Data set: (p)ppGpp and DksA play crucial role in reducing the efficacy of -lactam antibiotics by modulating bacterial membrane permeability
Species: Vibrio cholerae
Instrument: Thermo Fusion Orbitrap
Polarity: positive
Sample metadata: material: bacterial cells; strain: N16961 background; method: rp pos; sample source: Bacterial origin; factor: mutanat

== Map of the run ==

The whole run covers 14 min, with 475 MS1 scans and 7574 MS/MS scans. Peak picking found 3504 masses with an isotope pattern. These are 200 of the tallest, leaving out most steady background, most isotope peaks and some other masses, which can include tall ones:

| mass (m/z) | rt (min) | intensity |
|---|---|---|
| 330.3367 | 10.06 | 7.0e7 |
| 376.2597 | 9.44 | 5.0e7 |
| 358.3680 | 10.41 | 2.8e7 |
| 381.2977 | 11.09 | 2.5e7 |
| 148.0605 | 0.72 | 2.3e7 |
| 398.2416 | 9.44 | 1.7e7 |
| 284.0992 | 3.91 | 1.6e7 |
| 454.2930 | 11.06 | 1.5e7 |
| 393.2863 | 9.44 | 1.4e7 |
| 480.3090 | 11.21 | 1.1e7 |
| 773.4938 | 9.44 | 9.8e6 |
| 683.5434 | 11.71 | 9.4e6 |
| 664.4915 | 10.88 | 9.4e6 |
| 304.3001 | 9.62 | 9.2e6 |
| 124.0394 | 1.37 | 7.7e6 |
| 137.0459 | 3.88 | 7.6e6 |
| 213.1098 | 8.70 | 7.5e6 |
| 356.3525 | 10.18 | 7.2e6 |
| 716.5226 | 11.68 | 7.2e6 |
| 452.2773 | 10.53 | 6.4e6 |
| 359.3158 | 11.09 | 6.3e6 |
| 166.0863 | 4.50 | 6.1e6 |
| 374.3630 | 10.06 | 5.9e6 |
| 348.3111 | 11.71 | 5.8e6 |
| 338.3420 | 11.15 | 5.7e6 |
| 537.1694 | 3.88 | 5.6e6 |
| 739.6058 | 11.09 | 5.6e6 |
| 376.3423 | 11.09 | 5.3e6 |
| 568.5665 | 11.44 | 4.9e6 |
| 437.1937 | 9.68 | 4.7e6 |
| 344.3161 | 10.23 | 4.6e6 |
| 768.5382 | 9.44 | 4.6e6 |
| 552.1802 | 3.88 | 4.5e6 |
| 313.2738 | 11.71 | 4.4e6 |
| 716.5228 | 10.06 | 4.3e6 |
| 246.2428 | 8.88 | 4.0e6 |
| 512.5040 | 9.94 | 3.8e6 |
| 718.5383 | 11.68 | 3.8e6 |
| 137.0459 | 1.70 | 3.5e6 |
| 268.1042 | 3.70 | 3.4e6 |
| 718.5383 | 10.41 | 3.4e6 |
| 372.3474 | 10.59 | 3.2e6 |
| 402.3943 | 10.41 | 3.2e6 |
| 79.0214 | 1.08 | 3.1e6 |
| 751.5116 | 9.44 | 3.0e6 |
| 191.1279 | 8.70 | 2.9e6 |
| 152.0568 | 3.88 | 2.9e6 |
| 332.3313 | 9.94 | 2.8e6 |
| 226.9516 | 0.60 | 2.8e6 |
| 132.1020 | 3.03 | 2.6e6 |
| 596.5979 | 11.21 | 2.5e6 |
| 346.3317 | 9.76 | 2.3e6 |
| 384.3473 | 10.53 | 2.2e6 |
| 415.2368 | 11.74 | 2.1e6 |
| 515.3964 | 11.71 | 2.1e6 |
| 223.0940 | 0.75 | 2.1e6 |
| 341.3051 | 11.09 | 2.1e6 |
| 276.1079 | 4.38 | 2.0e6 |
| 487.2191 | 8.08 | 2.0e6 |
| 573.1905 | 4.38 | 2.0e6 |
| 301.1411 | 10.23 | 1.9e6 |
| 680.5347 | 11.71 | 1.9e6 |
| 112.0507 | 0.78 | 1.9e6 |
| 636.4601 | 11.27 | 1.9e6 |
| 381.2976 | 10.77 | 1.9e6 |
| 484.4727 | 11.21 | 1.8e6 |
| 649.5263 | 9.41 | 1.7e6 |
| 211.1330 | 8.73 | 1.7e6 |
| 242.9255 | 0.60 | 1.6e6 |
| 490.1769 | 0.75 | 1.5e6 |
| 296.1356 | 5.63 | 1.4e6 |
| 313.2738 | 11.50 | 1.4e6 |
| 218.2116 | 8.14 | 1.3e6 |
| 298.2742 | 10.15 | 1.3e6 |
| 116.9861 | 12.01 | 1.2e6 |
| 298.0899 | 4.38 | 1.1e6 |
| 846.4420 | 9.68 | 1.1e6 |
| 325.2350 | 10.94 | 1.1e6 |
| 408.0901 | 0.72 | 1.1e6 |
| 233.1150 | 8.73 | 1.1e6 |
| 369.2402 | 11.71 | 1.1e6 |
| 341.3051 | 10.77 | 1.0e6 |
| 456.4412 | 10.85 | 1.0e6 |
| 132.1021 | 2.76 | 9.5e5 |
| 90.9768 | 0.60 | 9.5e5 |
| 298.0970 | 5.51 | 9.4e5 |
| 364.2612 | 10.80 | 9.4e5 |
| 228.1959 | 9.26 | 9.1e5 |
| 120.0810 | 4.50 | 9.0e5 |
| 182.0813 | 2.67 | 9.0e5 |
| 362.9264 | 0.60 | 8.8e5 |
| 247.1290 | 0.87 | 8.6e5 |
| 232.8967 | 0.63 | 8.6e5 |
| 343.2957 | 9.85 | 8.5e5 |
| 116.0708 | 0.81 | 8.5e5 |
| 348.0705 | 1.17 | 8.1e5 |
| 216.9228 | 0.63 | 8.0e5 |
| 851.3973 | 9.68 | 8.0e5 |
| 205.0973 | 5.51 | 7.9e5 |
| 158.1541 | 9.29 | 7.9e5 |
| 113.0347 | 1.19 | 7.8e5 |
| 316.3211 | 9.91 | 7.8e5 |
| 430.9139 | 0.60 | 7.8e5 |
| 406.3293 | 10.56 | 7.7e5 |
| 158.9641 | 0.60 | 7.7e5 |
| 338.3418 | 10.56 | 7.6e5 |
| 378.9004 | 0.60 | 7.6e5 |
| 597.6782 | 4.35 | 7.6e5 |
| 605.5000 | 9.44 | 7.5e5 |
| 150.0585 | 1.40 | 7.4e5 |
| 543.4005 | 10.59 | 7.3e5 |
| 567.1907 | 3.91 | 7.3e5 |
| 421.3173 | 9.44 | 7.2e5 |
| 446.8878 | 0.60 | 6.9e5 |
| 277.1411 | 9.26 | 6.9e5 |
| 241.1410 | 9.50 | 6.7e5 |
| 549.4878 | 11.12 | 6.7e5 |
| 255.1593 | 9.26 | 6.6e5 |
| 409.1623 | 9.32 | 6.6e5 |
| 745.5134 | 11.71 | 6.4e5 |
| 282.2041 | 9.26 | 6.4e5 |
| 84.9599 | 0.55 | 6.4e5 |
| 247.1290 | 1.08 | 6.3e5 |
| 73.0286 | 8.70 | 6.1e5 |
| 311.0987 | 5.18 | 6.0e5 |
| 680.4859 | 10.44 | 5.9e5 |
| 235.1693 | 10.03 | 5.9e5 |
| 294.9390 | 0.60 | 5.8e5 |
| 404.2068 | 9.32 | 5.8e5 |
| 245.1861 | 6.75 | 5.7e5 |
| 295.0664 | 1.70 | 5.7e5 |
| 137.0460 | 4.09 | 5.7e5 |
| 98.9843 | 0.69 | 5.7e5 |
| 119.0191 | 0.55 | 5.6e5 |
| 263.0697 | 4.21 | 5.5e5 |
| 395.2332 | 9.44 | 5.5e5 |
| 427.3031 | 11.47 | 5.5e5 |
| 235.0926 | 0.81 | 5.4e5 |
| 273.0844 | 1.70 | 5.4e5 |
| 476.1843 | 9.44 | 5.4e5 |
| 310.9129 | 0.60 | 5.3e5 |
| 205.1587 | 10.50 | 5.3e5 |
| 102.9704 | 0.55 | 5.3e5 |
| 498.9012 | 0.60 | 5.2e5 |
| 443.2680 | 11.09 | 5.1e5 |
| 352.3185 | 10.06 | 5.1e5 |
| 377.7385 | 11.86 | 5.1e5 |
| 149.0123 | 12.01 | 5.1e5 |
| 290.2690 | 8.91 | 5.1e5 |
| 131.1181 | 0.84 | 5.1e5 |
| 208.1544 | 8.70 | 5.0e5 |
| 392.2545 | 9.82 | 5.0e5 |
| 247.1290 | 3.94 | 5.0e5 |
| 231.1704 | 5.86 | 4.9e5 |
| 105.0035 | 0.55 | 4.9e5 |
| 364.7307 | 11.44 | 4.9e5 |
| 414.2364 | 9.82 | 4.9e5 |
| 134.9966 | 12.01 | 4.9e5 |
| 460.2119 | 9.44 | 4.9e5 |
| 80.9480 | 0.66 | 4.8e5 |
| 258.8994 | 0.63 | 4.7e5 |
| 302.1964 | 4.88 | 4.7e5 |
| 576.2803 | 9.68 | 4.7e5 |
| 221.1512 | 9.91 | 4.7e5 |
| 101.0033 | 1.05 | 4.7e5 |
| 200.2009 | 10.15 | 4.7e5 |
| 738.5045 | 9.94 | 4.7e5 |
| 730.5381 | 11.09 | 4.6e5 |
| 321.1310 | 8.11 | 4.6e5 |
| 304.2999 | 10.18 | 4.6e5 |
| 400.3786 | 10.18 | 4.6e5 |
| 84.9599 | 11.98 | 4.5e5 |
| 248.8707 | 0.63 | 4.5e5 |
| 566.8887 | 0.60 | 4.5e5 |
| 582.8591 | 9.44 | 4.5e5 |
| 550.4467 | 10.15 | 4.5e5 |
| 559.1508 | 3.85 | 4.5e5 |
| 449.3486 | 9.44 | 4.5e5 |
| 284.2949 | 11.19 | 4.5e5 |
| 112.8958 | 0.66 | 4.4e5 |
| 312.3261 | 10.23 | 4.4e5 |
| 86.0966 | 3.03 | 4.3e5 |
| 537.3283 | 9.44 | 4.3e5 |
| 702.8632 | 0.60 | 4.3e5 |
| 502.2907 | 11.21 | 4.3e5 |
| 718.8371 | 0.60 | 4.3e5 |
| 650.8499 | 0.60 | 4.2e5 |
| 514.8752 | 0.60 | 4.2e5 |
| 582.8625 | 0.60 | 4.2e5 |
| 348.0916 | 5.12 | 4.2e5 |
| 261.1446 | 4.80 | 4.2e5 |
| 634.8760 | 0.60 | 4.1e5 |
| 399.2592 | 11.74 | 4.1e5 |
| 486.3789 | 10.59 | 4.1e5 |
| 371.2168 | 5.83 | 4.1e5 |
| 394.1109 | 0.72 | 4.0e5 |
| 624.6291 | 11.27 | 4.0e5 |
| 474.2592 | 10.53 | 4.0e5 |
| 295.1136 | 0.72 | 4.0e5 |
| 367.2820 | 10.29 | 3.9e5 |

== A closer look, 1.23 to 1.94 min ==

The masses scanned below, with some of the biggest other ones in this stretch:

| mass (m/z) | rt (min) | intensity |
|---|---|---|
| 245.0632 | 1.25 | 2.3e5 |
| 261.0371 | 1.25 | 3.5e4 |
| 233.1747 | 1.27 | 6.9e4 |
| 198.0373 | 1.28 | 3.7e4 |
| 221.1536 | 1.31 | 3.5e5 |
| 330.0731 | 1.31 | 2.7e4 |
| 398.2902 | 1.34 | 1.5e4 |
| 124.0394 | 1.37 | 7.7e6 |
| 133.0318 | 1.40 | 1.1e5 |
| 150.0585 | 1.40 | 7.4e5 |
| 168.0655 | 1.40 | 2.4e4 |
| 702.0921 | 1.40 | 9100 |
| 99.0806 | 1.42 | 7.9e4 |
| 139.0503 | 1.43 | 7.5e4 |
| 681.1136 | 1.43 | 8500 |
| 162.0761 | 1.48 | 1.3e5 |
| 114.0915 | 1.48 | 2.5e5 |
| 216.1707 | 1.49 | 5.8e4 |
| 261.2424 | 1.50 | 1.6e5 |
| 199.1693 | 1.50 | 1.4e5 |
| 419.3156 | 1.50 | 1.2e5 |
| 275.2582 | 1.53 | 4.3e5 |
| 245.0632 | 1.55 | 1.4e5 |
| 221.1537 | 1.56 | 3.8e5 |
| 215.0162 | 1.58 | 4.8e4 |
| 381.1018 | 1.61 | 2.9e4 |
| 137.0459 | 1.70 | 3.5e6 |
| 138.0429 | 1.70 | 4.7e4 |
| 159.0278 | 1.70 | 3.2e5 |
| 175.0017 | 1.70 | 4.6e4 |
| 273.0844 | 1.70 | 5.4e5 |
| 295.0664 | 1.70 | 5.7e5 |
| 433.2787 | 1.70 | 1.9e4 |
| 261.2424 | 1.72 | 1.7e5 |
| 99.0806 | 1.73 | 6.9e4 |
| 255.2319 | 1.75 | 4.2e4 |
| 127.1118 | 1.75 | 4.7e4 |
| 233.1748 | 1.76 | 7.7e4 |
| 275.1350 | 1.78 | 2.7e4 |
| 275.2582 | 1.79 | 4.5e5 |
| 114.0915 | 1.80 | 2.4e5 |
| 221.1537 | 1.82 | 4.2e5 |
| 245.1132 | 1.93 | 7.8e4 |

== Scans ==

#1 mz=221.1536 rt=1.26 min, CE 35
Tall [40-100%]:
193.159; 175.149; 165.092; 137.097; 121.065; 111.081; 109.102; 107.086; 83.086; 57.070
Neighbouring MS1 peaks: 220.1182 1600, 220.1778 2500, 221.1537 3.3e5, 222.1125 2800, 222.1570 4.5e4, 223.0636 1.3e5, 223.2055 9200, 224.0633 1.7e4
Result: The ion is C14H21O2+. Estimated probability 1.00.
Fragment ions:
  57.070 C4H9+
  83.086 C6H11+
  107.086 C8H11+
  109.102 C8H13+
  111.081 C7H11O+
  121.065 C8H9O+
  137.097 C9H13O+
  165.092 C10H13O2+
  175.149 C13H19+
  193.159 C13H21O+

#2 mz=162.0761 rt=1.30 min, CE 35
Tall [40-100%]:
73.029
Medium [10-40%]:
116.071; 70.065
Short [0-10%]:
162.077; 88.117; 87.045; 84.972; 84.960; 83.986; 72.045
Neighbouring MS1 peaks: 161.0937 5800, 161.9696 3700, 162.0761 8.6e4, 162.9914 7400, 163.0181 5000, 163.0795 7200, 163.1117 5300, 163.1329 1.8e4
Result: The ion is C6H12NO4+. Estimated probability 0.99.
Fragment ions:
  70.065 C4H8N+
  73.029 C3H5O2+
  116.071 C5H10NO2+
  162.077 C6H12NO4+ (precursor)

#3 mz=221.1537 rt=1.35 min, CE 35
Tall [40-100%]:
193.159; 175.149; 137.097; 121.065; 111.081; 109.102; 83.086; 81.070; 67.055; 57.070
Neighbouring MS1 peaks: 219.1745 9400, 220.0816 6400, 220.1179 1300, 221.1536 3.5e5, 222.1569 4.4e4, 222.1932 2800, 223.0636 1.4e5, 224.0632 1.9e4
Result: The ion is C14H21O2+. Estimated probability 1.00.
Fragment ions:
  57.070 C4H9+
  67.055 C5H7+
  81.070 C6H9+
  83.086 C6H11+
  109.102 C8H13+
  111.081 C7H11O+
  121.065 C8H9O+
  137.097 C9H13O+
  175.149 C13H19+
  193.159 C13H21O+

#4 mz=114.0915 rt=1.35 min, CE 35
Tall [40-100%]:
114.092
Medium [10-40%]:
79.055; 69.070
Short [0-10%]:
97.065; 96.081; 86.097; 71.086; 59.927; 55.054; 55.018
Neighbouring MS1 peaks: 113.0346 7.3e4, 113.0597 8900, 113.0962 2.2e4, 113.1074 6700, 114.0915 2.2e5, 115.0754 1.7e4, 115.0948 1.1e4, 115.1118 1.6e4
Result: The ion is C6H12NO+. Estimated probability 1.00.
Fragment ions:
  55.018 C3H3O+
  55.054 C4H7+
  69.070 C5H9+
  71.086 C5H11+
  79.055 C6H7+
  86.097 C5H12N+
  96.081 C6H10N+
  97.065 C6H9O+
  114.092 C6H12NO+ (precursor)

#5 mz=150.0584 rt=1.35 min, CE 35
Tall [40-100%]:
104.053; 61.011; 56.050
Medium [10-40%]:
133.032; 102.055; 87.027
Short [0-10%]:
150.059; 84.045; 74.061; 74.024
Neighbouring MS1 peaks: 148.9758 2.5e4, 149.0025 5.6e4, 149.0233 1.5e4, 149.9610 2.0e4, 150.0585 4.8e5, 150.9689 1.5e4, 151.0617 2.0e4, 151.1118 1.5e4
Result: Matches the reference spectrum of Methionine. Formula C5H11NO2S, ion [M+H]+, structure CSCCC(N)C(=O)O.
Fragment ions:
  56.050 C3H6N+
  61.011 C2H5S+
  74.024 C2H4NO2+
  74.061 C3H8NO+
  84.045 C4H6NO+
  87.027 C4H7S+
  102.055 C4H8NO2+
  104.053 C4H10NS+
  133.032 C5H9O2S+
  150.059 C5H12NO2S+ (precursor)

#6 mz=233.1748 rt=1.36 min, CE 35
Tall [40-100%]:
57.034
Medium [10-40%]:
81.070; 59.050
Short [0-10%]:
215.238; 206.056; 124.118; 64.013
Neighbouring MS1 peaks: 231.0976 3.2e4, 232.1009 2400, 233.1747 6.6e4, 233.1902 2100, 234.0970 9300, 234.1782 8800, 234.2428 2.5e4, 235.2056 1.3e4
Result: The ion is C12H25O4+. Estimated probability 0.98.
Fragment ions:
  57.034 C3H5O+
  59.050 C3H7O+
  81.070 C6H9+
Candidates, with the chance of each:
  C=CCOCC(C)OCC(C)OCC(C)O as [M+H]+: 5%
  Tetrapropylene glycol, CC(O)COC(C)COC(C)COC(C)CO as [M+H-H2O]+: 5%
  not listed: 90%

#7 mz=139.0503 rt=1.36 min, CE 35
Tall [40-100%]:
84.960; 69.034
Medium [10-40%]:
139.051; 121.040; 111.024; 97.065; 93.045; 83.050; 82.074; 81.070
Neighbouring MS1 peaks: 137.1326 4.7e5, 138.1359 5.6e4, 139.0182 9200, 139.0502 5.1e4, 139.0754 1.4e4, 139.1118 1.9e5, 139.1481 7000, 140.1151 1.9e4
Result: Likely formula C6H6N2O2 ([M+H]+, ion C6H7N2O2+). Estimated probability 0.96.
Fragment ions:
  69.034 C4H5O+
  83.050 C5H7O+
  93.045 C5H5N2+
  121.040 C6H5N2O+
  139.051 C6H7N2O2+ (precursor)
Candidates for C6H6N2O2 [M+H]+, with the chance of each:
  Urocanic acid, O=C(O)C=Cc1cnc[nH]1: 44%
  2-(1H-pyrimidin-6-ylidene)acetic acid, O=C(O)C=C1C=CN=CN1: 10%
  2-cyanoethyl-isoxazolin-5-one, N#CCCC1=NOC(=O)C1: 3%
  1H-1,4-diazepine-7-carboxylic acid, O=C(O)C1=CC=NC=CN1: 3%
  3-imino-4H-pyridine-2-carboxylic acid, N=C1CC=CN=C1C(=O)O: 3%
  not listed: 37%

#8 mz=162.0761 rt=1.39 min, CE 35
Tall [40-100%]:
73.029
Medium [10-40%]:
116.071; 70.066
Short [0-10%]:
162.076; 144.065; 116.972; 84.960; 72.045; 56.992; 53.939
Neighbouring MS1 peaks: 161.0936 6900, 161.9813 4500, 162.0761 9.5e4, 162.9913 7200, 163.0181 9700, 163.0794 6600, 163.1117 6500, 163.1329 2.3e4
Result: The ion is C6H12NO4+. Estimated probability 0.99.
Fragment ions:
  70.066 C4H8N+
  73.029 C3H5O2+
  116.071 C5H10NO2+
  162.076 C6H12NO4+ (precursor)

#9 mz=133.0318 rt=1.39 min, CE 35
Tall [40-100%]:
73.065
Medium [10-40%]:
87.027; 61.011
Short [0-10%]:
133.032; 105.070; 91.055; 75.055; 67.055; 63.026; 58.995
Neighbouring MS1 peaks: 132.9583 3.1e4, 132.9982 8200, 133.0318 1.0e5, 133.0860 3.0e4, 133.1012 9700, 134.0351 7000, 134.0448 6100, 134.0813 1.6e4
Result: Elutes with scan 5, and the two masses fit one molecule, C5H11NO2S, as [M+H]+ there and [M+H-NH3]+ here. The ion is then C5H9O2S+.
Fragment ions:
  61.011 C2H5S+
  67.055 C5H7+
  73.065 C4H9O+
  87.027 C4H7S+
  133.032 C5H9O2S+ (precursor)

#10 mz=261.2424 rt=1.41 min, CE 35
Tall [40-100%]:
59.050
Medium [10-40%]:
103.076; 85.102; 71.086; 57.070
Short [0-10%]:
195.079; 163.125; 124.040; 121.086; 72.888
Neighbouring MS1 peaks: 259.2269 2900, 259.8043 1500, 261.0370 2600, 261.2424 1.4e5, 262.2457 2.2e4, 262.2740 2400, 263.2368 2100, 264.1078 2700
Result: Likely formula C15H32O3 ([M+H]+, ion C15H33O3+). Estimated probability 0.97. Likely class: Organooxygen compounds.
Fragment ions:
  57.070 C4H9+
  59.050 C3H7O+
  71.086 C5H11+
  85.102 C6H13+
  103.076 C5H11O2+
Candidates for C15H32O3 [M+H]+, with the chance of each:
  1-[2-(2-methoxyethoxy)ethoxy]decane, CCCCCCCCCCOCCOCCOC: 45%
  not listed: 55%

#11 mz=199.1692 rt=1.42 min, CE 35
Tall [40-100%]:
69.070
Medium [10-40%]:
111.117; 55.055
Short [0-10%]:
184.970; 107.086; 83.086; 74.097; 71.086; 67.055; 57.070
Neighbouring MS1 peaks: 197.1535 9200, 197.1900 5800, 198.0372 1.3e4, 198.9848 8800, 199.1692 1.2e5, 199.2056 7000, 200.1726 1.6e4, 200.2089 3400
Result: The ion is C12H23O2+. Estimated probability 1.00.
Fragment ions:
  55.055 C4H7+
  57.070 C4H9+
  69.070 C5H9+
  71.086 C5H11+
  83.086 C6H11+
  111.117 C8H15+

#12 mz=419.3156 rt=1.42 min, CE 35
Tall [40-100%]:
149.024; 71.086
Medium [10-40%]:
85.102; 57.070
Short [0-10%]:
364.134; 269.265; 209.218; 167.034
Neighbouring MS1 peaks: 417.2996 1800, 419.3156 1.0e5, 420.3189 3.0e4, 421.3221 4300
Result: C26H43O4+ fits the precursor's mass; [M+H]+ of C26H42O4. Structure not assigned.
Fragment ions:
  57.070 C4H9+
  71.086 C5H11+
  85.102 C6H13+
  149.024 C8H5O3+
  167.034 C8H7O4+

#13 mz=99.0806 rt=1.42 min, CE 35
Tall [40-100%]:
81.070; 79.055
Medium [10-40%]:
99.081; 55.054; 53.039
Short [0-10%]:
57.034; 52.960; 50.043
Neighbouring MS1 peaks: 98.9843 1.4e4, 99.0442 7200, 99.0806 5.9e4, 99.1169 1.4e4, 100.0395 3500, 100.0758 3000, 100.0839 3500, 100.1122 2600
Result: Likely formula C6H10O ([M+H]+, ion C6H11O+). Estimated probability 0.78.
Fragment ions:
  53.039 C4H5+
  55.054 C4H7+
  57.034 C3H5O+
  81.070 C6H9+
  99.081 C6H11O+ (precursor)
Candidates for C6H10O [M+H]+, with the chance of each:
  Cyclohexanone, O=C1CCCCC1: 21%
  3-methylcyclopentanone, CC1CCC(=O)C1: 8%
  4-hexen-3-one, CC=CC(=O)CC: 7%
  not listed: 64%

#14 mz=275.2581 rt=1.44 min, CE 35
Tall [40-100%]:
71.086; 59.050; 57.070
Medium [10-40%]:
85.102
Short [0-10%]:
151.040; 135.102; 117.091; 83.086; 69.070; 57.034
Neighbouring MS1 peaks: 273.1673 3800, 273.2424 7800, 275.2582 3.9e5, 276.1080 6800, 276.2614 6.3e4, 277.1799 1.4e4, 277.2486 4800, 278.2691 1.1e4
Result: Likely formula C16H34O3 ([M+H]+, ion C16H35O3+). Estimated probability 0.99.
Fragment ions:
  57.070 C4H9+
  59.050 C3H7O+
  71.086 C5H11+
  85.102 C6H13+
  117.091 C6H13O2+
Candidates for C16H34O3 [M+H]+, with the chance of each:
  1-(1-decoxypropan-2-yloxy)propan-2-ol, CCCCCCCCCCOCC(C)OCC(C)O: 11%
  CC(C)CCCC(C)CCOCC(C)OCC(C)O (in silico): 8%
  not listed: 81%

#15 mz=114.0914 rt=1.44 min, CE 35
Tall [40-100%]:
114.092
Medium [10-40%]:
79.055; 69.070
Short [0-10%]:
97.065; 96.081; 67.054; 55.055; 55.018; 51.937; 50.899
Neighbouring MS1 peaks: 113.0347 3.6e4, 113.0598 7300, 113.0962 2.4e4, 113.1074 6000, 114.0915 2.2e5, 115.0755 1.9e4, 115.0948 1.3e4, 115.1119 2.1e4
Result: The ion is C6H12NO+. Estimated probability 1.00.
Fragment ions:
  55.018 C3H3O+
  55.055 C4H7+
  67.054 C5H7+
  69.070 C5H9+
  79.055 C6H7+
  96.081 C6H10N+
  97.065 C6H9O+
  114.092 C6H12NO+ (precursor)

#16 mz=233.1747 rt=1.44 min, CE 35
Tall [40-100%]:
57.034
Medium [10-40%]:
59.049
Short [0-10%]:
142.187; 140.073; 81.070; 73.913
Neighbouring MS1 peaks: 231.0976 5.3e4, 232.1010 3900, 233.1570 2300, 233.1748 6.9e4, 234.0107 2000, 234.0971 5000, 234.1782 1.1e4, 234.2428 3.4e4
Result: The ion is C12H25O4+. Estimated probability 0.98.
Fragment ions:
  57.034 C3H5O+
  59.049 C3H7O+
  81.070 C6H9+
Candidates, with the chance of each:
  C=CCOCC(C)OCC(C)OCC(C)O as [M+H]+: 5%
  Tetrapropylene glycol, CC(O)COC(C)COC(C)COC(C)CO as [M+H-H2O]+: 5%
  not listed: 90%

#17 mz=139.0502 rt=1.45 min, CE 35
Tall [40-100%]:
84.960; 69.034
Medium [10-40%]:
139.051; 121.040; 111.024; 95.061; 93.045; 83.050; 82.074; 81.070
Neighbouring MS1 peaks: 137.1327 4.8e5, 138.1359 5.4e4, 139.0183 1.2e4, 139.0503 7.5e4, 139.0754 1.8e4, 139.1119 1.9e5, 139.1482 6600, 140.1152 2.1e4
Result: Likely formula C6H6N2O2 ([M+H]+, ion C6H7N2O2+). Estimated probability 0.96.
Fragment ions:
  69.034 C4H5O+
  83.050 C5H7O+
  93.045 C5H5N2+
  95.061 C5H7N2+
  121.040 C6H5N2O+
  139.051 C6H7N2O2+ (precursor)
Candidates for C6H6N2O2 [M+H]+, with the chance of each:
  Urocanic acid, O=C(O)C=Cc1cnc[nH]1: 44%
  2-(1H-pyrimidin-6-ylidene)acetic acid, O=C(O)C=C1C=CN=CN1: 10%
  2-cyanoethyl-isoxazolin-5-one, N#CCCC1=NOC(=O)C1: 3%
  1H-1,4-diazepine-7-carboxylic acid, O=C(O)C1=CC=NC=CN1: 3%
  3-imino-4H-pyridine-2-carboxylic acid, N=C1CC=CN=C1C(=O)O: 3%
  not listed: 37%

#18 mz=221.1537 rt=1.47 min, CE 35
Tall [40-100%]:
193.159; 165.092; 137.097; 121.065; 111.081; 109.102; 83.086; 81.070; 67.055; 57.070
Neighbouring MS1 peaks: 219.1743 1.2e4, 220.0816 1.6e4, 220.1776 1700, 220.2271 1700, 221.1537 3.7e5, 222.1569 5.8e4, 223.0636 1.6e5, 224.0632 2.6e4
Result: The ion is C14H21O2+. Estimated probability 1.00.
Fragment ions:
  57.070 C4H9+
  67.055 C5H7+
  81.070 C6H9+
  83.086 C6H11+
  109.102 C8H13+
  111.081 C7H11O+
  121.065 C8H9O+
  137.097 C9H13O+
  165.092 C10H13O2+
  193.159 C13H21O+

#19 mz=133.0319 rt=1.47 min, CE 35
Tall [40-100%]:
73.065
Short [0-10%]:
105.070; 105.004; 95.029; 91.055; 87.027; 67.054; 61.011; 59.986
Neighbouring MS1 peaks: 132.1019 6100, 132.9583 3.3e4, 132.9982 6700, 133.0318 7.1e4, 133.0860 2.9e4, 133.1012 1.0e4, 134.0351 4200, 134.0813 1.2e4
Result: Elutes with scan 5, and together they fit one molecule, C5H11NO2S, as [M+H]+ there and [M+H-NH3]+ here. That would make the ion C5H9O2S+.
Fragment ions:
  61.011 C2H5S+
  67.054 C5H7+
  73.065 C4H9O+
  87.027 C4H7S+
Candidates for C5H8O2S [M+H]+, with the chance of each:
  C=CCOC(=O)SC (in silico): 6%
  4,4-dimethyl-1,3-oxathiolan-2-one, CC1(C)COC(=O)S1: 5%
  not listed: 89%

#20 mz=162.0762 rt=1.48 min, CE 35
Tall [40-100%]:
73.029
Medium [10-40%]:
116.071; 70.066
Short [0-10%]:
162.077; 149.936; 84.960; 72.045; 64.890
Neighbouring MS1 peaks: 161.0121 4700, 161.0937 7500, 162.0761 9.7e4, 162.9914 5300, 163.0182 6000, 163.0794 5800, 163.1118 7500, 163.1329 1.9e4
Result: The ion is C6H12NO4+. Estimated probability 0.99.
Fragment ions:
  70.066 C4H8N+
  73.029 C3H5O2+
  116.071 C5H10NO2+
  162.077 C6H12NO4+ (precursor)

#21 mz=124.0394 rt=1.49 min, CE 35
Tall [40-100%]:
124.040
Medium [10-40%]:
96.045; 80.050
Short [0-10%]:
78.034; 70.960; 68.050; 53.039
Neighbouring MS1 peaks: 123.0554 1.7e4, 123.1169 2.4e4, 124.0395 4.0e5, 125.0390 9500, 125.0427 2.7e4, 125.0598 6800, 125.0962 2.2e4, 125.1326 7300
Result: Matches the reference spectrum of nicotinic acid. Formula C6H5NO2, ion [M+H]+, structure O=C(O)c1cccnc1.
Fragment ions:
  53.039 C4H5+
  68.050 C4H6N+
  78.034 C5H4N+
  80.050 C5H6N+
  96.045 C5H6NO+
  124.040 C6H6NO2+ (precursor)

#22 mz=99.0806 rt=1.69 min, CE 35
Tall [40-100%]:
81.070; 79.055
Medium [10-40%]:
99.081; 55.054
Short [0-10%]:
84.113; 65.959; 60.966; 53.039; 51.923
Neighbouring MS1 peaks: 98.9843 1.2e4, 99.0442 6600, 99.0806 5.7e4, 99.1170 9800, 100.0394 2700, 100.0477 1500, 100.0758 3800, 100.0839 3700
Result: Likely formula C6H10O ([M+H]+, ion C6H11O+). Estimated probability 0.77.
Fragment ions:
  53.039 C4H5+
  55.054 C4H7+
  81.070 C6H9+
  99.081 C6H11O+ (precursor)
Candidates for C6H10O [M+H]+, with the chance of each:
  Cyclohexanone, O=C1CCCCC1: 21%
  3-methylcyclopentanone, CC1CCC(=O)C1: 8%
  4-hexen-3-one, CC=CC(=O)CC: 7%
  not listed: 64%

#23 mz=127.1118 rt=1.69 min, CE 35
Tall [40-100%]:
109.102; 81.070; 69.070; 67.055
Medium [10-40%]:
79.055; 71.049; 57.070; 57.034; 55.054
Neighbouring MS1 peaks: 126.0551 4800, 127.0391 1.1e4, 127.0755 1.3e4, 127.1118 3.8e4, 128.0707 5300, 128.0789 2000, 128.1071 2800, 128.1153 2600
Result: Likely formula C8H14O ([M+H]+, ion C8H15O+). Estimated probability 0.92.
Fragment ions:
  55.054 C4H7+
  57.034 C3H5O+
  57.070 C4H9+
  67.055 C5H7+
  69.070 C5H9+
  71.049 C4H7O+
  79.055 C6H7+
  81.070 C6H9+
  109.102 C8H13+

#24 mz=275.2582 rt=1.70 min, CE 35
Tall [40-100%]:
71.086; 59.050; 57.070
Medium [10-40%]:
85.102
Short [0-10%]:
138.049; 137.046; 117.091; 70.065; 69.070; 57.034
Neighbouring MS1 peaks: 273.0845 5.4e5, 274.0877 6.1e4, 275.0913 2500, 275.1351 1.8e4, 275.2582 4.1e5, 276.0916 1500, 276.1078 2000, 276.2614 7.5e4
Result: Likely formula C16H34O3 ([M+H]+, ion C16H35O3+). Estimated probability 0.98.
Fragment ions:
  57.070 C4H9+
  59.050 C3H7O+
  71.086 C5H11+
  85.102 C6H13+
  117.091 C6H13O2+
Candidates for C16H34O3 [M+H]+, with the chance of each:
  1-(1-decoxypropan-2-yloxy)propan-2-ol, CCCCCCCCCCOCC(C)OCC(C)O: 11%
  CC(C)CCCC(C)CCOCC(C)OCC(C)O (in silico): 8%
  not listed: 81%

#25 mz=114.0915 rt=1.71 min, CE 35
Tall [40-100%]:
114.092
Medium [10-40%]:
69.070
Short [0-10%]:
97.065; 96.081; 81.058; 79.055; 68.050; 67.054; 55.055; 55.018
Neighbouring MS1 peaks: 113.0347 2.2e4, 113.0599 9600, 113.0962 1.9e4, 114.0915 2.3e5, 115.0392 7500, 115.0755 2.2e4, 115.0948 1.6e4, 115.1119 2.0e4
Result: The ion is C6H12NO+. Estimated probability 1.00.
Fragment ions:
  55.018 C3H3O+
  55.055 C4H7+
  67.054 C5H7+
  68.050 C4H6N+
  69.070 C5H9+
  79.055 C6H7+
  96.081 C6H10N+
  97.065 C6H9O+
  114.092 C6H12NO+ (precursor)

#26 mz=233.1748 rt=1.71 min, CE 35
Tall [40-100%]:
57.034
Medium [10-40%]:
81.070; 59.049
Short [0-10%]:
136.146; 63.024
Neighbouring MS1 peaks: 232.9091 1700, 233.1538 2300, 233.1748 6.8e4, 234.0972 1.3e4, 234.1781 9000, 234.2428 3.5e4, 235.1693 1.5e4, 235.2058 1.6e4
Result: The ion is C12H25O4+. Estimated probability 0.98.
Fragment ions:
  57.034 C3H5O+
  59.049 C3H7O+
  63.024 C5H3+
  81.070 C6H9+
Candidates, with the chance of each:
  C=CCOCC(C)OCC(C)OCC(C)O as [M+H]+: 5%
  Tetrapropylene glycol, CC(O)COC(C)COC(C)COC(C)CO as [M+H-H2O]+: 5%
  not listed: 90%

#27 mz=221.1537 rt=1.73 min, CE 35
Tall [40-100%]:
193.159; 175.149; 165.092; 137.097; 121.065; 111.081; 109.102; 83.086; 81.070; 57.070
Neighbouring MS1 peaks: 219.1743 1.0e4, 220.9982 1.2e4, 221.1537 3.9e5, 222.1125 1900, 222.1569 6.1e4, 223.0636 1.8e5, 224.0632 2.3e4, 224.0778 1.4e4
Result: The ion is C14H21O2+. Estimated probability 1.00.
Fragment ions:
  57.070 C4H9+
  81.070 C6H9+
  83.086 C6H11+
  109.102 C8H13+
  111.081 C7H11O+
  121.065 C8H9O+
  137.097 C9H13O+
  165.092 C10H13O2+
  175.149 C13H19+
  193.159 C13H21O+

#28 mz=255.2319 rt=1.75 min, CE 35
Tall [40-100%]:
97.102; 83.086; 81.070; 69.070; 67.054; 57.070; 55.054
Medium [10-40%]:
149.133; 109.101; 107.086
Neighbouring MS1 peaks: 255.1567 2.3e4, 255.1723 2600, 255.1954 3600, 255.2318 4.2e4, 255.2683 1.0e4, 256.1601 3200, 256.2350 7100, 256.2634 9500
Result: The ion is C16H31O2+. Estimated probability 1.00.
Fragment ions:
  55.054 C4H7+
  57.070 C4H9+
  67.054 C5H7+
  69.070 C5H9+
  81.070 C6H9+
  83.086 C6H11+
  97.102 C7H13+
  107.086 C8H11+
  109.101 C8H13+

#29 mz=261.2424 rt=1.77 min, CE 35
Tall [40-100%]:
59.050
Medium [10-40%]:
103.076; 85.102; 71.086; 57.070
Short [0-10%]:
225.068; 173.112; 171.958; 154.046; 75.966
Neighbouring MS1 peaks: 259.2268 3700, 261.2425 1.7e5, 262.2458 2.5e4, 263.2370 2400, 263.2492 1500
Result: Likely formula C15H32O3 ([M+H]+, ion C15H33O3+). Estimated probability 0.97.
Fragment ions:
  57.070 C4H9+
  59.050 C3H7O+
  71.086 C5H11+
  85.102 C6H13+
  103.076 C5H11O2+
Candidates for C15H32O3 [M+H]+, with the chance of each:
  1-[2-(2-methoxyethoxy)ethoxy]decane, CCCCCCCCCCOCCOCCOC: 45%
  not listed: 55%

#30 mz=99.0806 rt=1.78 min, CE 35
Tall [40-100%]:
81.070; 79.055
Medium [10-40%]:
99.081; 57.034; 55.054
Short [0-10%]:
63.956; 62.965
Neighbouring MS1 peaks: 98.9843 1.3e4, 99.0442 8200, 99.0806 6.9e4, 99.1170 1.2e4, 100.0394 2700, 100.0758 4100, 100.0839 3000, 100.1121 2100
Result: Likely formula C6H10O ([M+H]+, ion C6H11O+). Estimated probability 0.77.
Fragment ions:
  55.054 C4H7+
  57.034 C3H5O+
  81.070 C6H9+
  99.081 C6H11O+ (precursor)
Candidates for C6H10O [M+H]+, with the chance of each:
  Cyclohexanone, O=C1CCCCC1: 21%
  3-methylcyclopentanone, CC1CCC(=O)C1: 8%
  4-hexen-3-one, CC=CC(=O)CC: 7%
  not listed: 64%

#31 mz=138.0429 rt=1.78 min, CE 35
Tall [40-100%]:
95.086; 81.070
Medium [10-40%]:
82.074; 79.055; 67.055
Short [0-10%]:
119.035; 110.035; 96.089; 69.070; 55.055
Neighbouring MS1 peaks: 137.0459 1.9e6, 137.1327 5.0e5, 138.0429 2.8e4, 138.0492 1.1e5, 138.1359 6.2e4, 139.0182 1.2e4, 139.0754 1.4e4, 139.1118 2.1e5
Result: Fragments with one fitting formula: 110.035 C4H4N3O+. No confident formula. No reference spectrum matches. The spectrum may be mixed.

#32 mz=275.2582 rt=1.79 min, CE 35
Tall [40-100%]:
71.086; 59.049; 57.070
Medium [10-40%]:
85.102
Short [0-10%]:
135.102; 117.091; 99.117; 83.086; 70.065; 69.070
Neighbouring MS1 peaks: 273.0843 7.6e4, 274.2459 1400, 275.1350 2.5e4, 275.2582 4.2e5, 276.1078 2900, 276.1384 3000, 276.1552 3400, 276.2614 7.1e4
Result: Likely formula C16H34O3 ([M+H]+, ion C16H35O3+). Estimated probability 0.98.
Fragment ions:
  57.070 C4H9+
  59.049 C3H7O+
  71.086 C5H11+
  85.102 C6H13+
Candidates for C16H34O3 [M+H]+, with the chance of each:
  1-(1-decoxypropan-2-yloxy)propan-2-ol, CCCCCCCCCCOCC(C)OCC(C)O: 11%
  CC(C)CCCC(C)CCOCC(C)OCC(C)O (in silico): 8%
  not listed: 81%

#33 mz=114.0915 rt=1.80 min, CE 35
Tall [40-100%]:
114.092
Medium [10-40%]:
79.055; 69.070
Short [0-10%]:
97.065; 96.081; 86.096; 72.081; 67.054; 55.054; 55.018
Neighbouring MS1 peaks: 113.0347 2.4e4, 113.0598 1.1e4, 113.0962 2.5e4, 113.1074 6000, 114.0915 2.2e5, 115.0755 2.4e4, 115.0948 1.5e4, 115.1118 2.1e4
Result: The ion is C6H12NO+. Estimated probability 1.00.
Fragment ions:
  55.018 C3H3O+
  55.054 C4H7+
  67.054 C5H7+
  69.070 C5H9+
  72.081 C4H10N+
  79.055 C6H7+
  86.096 C5H12N+
  96.081 C6H10N+
  97.065 C6H9O+
  114.092 C6H12NO+ (precursor)

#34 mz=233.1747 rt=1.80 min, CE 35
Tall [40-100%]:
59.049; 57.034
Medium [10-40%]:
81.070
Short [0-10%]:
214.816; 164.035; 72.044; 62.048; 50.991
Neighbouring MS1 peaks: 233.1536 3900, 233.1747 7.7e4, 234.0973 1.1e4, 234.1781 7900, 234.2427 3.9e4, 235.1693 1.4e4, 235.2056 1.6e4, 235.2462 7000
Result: The ion is C12H25O4+. Estimated probability 0.98.
Fragment ions:
  57.034 C3H5O+
  59.049 C3H7O+
  81.070 C6H9+
Candidates, with the chance of each:
  C=CCOCC(C)OCC(C)OCC(C)O as [M+H]+: 5%
  Tetrapropylene glycol, CC(O)COC(C)COC(C)COC(C)CO as [M+H-H2O]+: 5%
  not listed: 90%

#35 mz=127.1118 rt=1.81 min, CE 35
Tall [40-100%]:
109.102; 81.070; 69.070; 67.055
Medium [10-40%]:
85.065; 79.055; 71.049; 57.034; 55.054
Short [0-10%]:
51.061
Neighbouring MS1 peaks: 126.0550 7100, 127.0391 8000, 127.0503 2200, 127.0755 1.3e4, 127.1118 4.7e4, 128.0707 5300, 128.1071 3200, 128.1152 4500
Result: Likely formula C8H14O ([M+H]+, ion C8H15O+). Estimated probability 0.92.
Fragment ions:
  55.054 C4H7+
  57.034 C3H5O+
  67.055 C5H7+
  69.070 C5H9+
  71.049 C4H7O+
  79.055 C6H7+
  81.070 C6H9+
  85.065 C5H9O+
  109.102 C8H13+

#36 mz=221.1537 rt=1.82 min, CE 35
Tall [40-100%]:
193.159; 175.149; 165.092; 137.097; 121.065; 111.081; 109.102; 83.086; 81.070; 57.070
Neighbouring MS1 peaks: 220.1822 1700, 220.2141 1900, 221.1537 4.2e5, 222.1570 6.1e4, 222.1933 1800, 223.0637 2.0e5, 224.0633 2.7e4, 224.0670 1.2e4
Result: The ion is C14H21O2+. Estimated probability 1.00.
Fragment ions:
  57.070 C4H9+
  81.070 C6H9+
  83.086 C6H11+
  109.102 C8H13+
  111.081 C7H11O+
  121.065 C8H9O+
  137.097 C9H13O+
  165.092 C10H13O2+
  175.149 C13H19+
  193.159 C13H21O+

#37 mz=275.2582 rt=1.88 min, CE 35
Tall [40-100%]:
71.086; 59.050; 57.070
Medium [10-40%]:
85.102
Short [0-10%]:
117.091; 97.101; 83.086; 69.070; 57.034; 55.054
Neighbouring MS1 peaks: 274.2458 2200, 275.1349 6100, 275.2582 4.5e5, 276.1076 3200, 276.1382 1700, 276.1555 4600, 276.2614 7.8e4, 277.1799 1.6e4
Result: Likely formula C16H34O3 ([M+H]+, ion C16H35O3+). Estimated probability 0.99.
Fragment ions:
  57.070 C4H9+
  59.050 C3H7O+
  69.070 C5H9+
  71.086 C5H11+
  85.102 C6H13+
Candidates for C16H34O3 [M+H]+, with the chance of each:
  1-(1-decoxypropan-2-yloxy)propan-2-ol, CCCCCCCCCCOCC(C)OCC(C)O: 11%
  CC(C)CCCC(C)CCOCC(C)OCC(C)O (in silico): 8%
  not listed: 81%

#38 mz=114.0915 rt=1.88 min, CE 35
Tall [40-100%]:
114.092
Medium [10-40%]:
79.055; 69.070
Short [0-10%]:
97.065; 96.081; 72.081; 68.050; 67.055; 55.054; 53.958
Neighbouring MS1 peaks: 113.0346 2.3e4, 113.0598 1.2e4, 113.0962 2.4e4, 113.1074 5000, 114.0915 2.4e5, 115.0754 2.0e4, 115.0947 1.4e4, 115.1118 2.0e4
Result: The ion is C6H12NO+. Estimated probability 1.00.
Fragment ions:
  55.054 C4H7+
  67.055 C5H7+
  68.050 C4H6N+
  69.070 C5H9+
  72.081 C4H10N+
  79.055 C6H7+
  96.081 C6H10N+
  97.065 C6H9O+
  114.092 C6H12NO+ (precursor)

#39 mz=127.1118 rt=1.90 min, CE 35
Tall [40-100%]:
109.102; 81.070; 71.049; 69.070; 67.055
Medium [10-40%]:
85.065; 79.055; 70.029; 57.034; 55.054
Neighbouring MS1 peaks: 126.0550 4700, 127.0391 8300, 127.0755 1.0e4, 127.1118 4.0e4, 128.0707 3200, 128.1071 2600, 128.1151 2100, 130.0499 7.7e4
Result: Likely formula C8H14O ([M+H]+, ion C8H15O+). Estimated probability 0.92.
Fragment ions:
  55.054 C4H7+
  57.034 C3H5O+
  67.055 C5H7+
  69.070 C5H9+
  71.049 C4H7O+
  79.055 C6H7+
  81.070 C6H9+
  85.065 C5H9O+
  109.102 C8H13+

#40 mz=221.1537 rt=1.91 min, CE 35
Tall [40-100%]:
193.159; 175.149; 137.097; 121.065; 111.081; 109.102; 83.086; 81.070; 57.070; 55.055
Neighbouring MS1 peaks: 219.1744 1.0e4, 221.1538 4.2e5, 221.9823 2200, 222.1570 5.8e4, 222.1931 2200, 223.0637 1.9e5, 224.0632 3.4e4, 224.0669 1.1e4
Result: The ion is C14H21O2+. Estimated probability 1.00.
Fragment ions:
  55.055 C4H7+
  57.070 C4H9+
  81.070 C6H9+
  83.086 C6H11+
  109.102 C8H13+
  111.081 C7H11O+
  121.065 C8H9O+
  137.097 C9H13O+
  175.149 C13H19+
  193.159 C13H21O+

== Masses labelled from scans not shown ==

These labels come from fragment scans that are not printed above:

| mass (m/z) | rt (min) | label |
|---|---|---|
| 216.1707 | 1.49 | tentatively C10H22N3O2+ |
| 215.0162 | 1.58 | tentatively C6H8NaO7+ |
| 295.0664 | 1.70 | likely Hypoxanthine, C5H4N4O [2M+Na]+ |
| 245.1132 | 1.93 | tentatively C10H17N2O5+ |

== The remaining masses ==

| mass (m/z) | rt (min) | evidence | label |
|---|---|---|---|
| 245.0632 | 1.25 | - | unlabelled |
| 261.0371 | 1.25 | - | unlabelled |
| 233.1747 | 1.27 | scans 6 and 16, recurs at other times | C12H25O4+ (perhaps background, or a peak's tail) |
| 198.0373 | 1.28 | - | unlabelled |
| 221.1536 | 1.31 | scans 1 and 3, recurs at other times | C14H21O2+ (perhaps background, or a peak's tail) |
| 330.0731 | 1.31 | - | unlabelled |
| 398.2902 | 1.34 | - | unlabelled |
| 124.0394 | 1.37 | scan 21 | putatively nicotinic acid, C6H5NO2 [M+H]+ |
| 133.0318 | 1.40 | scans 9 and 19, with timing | probably [M+H-NH3]+ of the molecule that gives 150.0585 (putatively Methionine) |
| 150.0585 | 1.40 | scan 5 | putatively Methionine, C5H11NO2S [M+H]+ |
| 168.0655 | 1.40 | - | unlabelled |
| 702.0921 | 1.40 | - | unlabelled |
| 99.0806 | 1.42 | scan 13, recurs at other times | probably C6H10O [M+H]+ (perhaps background, or a peak's tail) |
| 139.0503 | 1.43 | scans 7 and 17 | probably C6H6N2O2 [M+H]+ |
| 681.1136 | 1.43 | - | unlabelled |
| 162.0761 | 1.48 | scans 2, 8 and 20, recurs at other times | C6H12NO4+ (perhaps background, or a peak's tail) |
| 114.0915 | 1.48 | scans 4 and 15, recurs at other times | C6H12NO+ (perhaps background, or a peak's tail) |
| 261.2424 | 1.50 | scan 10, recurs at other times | probably C15H32O3 [M+H]+ (perhaps background, or a peak's tail) |
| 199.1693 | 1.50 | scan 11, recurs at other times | C12H23O2+ (perhaps background, or a peak's tail) |
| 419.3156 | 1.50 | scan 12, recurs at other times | probably C26H42O4 [M+H]+ (perhaps background, or a peak's tail) |
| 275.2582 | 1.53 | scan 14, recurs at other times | probably C16H34O3 [M+H]+ (perhaps background, or a peak's tail) |
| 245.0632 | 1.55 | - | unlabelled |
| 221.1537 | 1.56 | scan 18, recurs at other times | C14H21O2+ (perhaps background, or a peak's tail) |
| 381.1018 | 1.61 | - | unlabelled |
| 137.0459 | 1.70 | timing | probably [M+H]+ of the molecule that gives 295.0664 (likely Hypoxanthine) |
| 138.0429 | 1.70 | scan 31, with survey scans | probably an isotope peak of 137.0459 |
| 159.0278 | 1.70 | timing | probably [M+Na]+ of the molecule that gives 295.0664 (likely Hypoxanthine) |
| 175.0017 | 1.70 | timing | probably [M+K]+ of the molecule that gives 295.0664 (likely Hypoxanthine) |
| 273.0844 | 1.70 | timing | probably [2M+H]+ of the molecule that gives 295.0664 (likely Hypoxanthine) |
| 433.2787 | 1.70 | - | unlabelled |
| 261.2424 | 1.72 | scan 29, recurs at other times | probably C15H32O3 [M+H]+ (perhaps background, or a peak's tail) |
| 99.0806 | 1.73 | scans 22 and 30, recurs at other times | probably C6H10O [M+H]+ (perhaps background, or a peak's tail) |
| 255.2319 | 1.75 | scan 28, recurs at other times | C16H31O2+ (perhaps background, or a peak's tail) |
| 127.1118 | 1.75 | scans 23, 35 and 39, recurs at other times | probably C8H14O [M+H]+ (perhaps background, or a peak's tail) |
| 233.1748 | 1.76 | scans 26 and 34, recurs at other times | C12H25O4+ (perhaps background, or a peak's tail) |
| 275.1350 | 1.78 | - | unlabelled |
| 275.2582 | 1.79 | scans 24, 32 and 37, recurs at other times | probably C16H34O3 [M+H]+ (perhaps background, or a peak's tail) |
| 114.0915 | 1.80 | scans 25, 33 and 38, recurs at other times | C6H12NO+ (perhaps background, or a peak's tail) |
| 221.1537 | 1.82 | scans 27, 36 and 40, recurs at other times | C14H21O2+ (perhaps background, or a peak's tail) |

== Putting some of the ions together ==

- At 1.40 min, 2 masses probably come from one molecule, putatively Methionine (C5H11NO2S): 150.0585 [M+H]+ and 133.0318 [M+H-NH3]+.
- At 1.70 min, 5 masses probably come from one molecule, likely Hypoxanthine (C5H4N4O): 295.0664 [2M+Na]+, 137.0459 [M+H]+, 159.0278 [M+Na]+, 175.0017 [M+K]+ and 273.0844 [2M+H]+.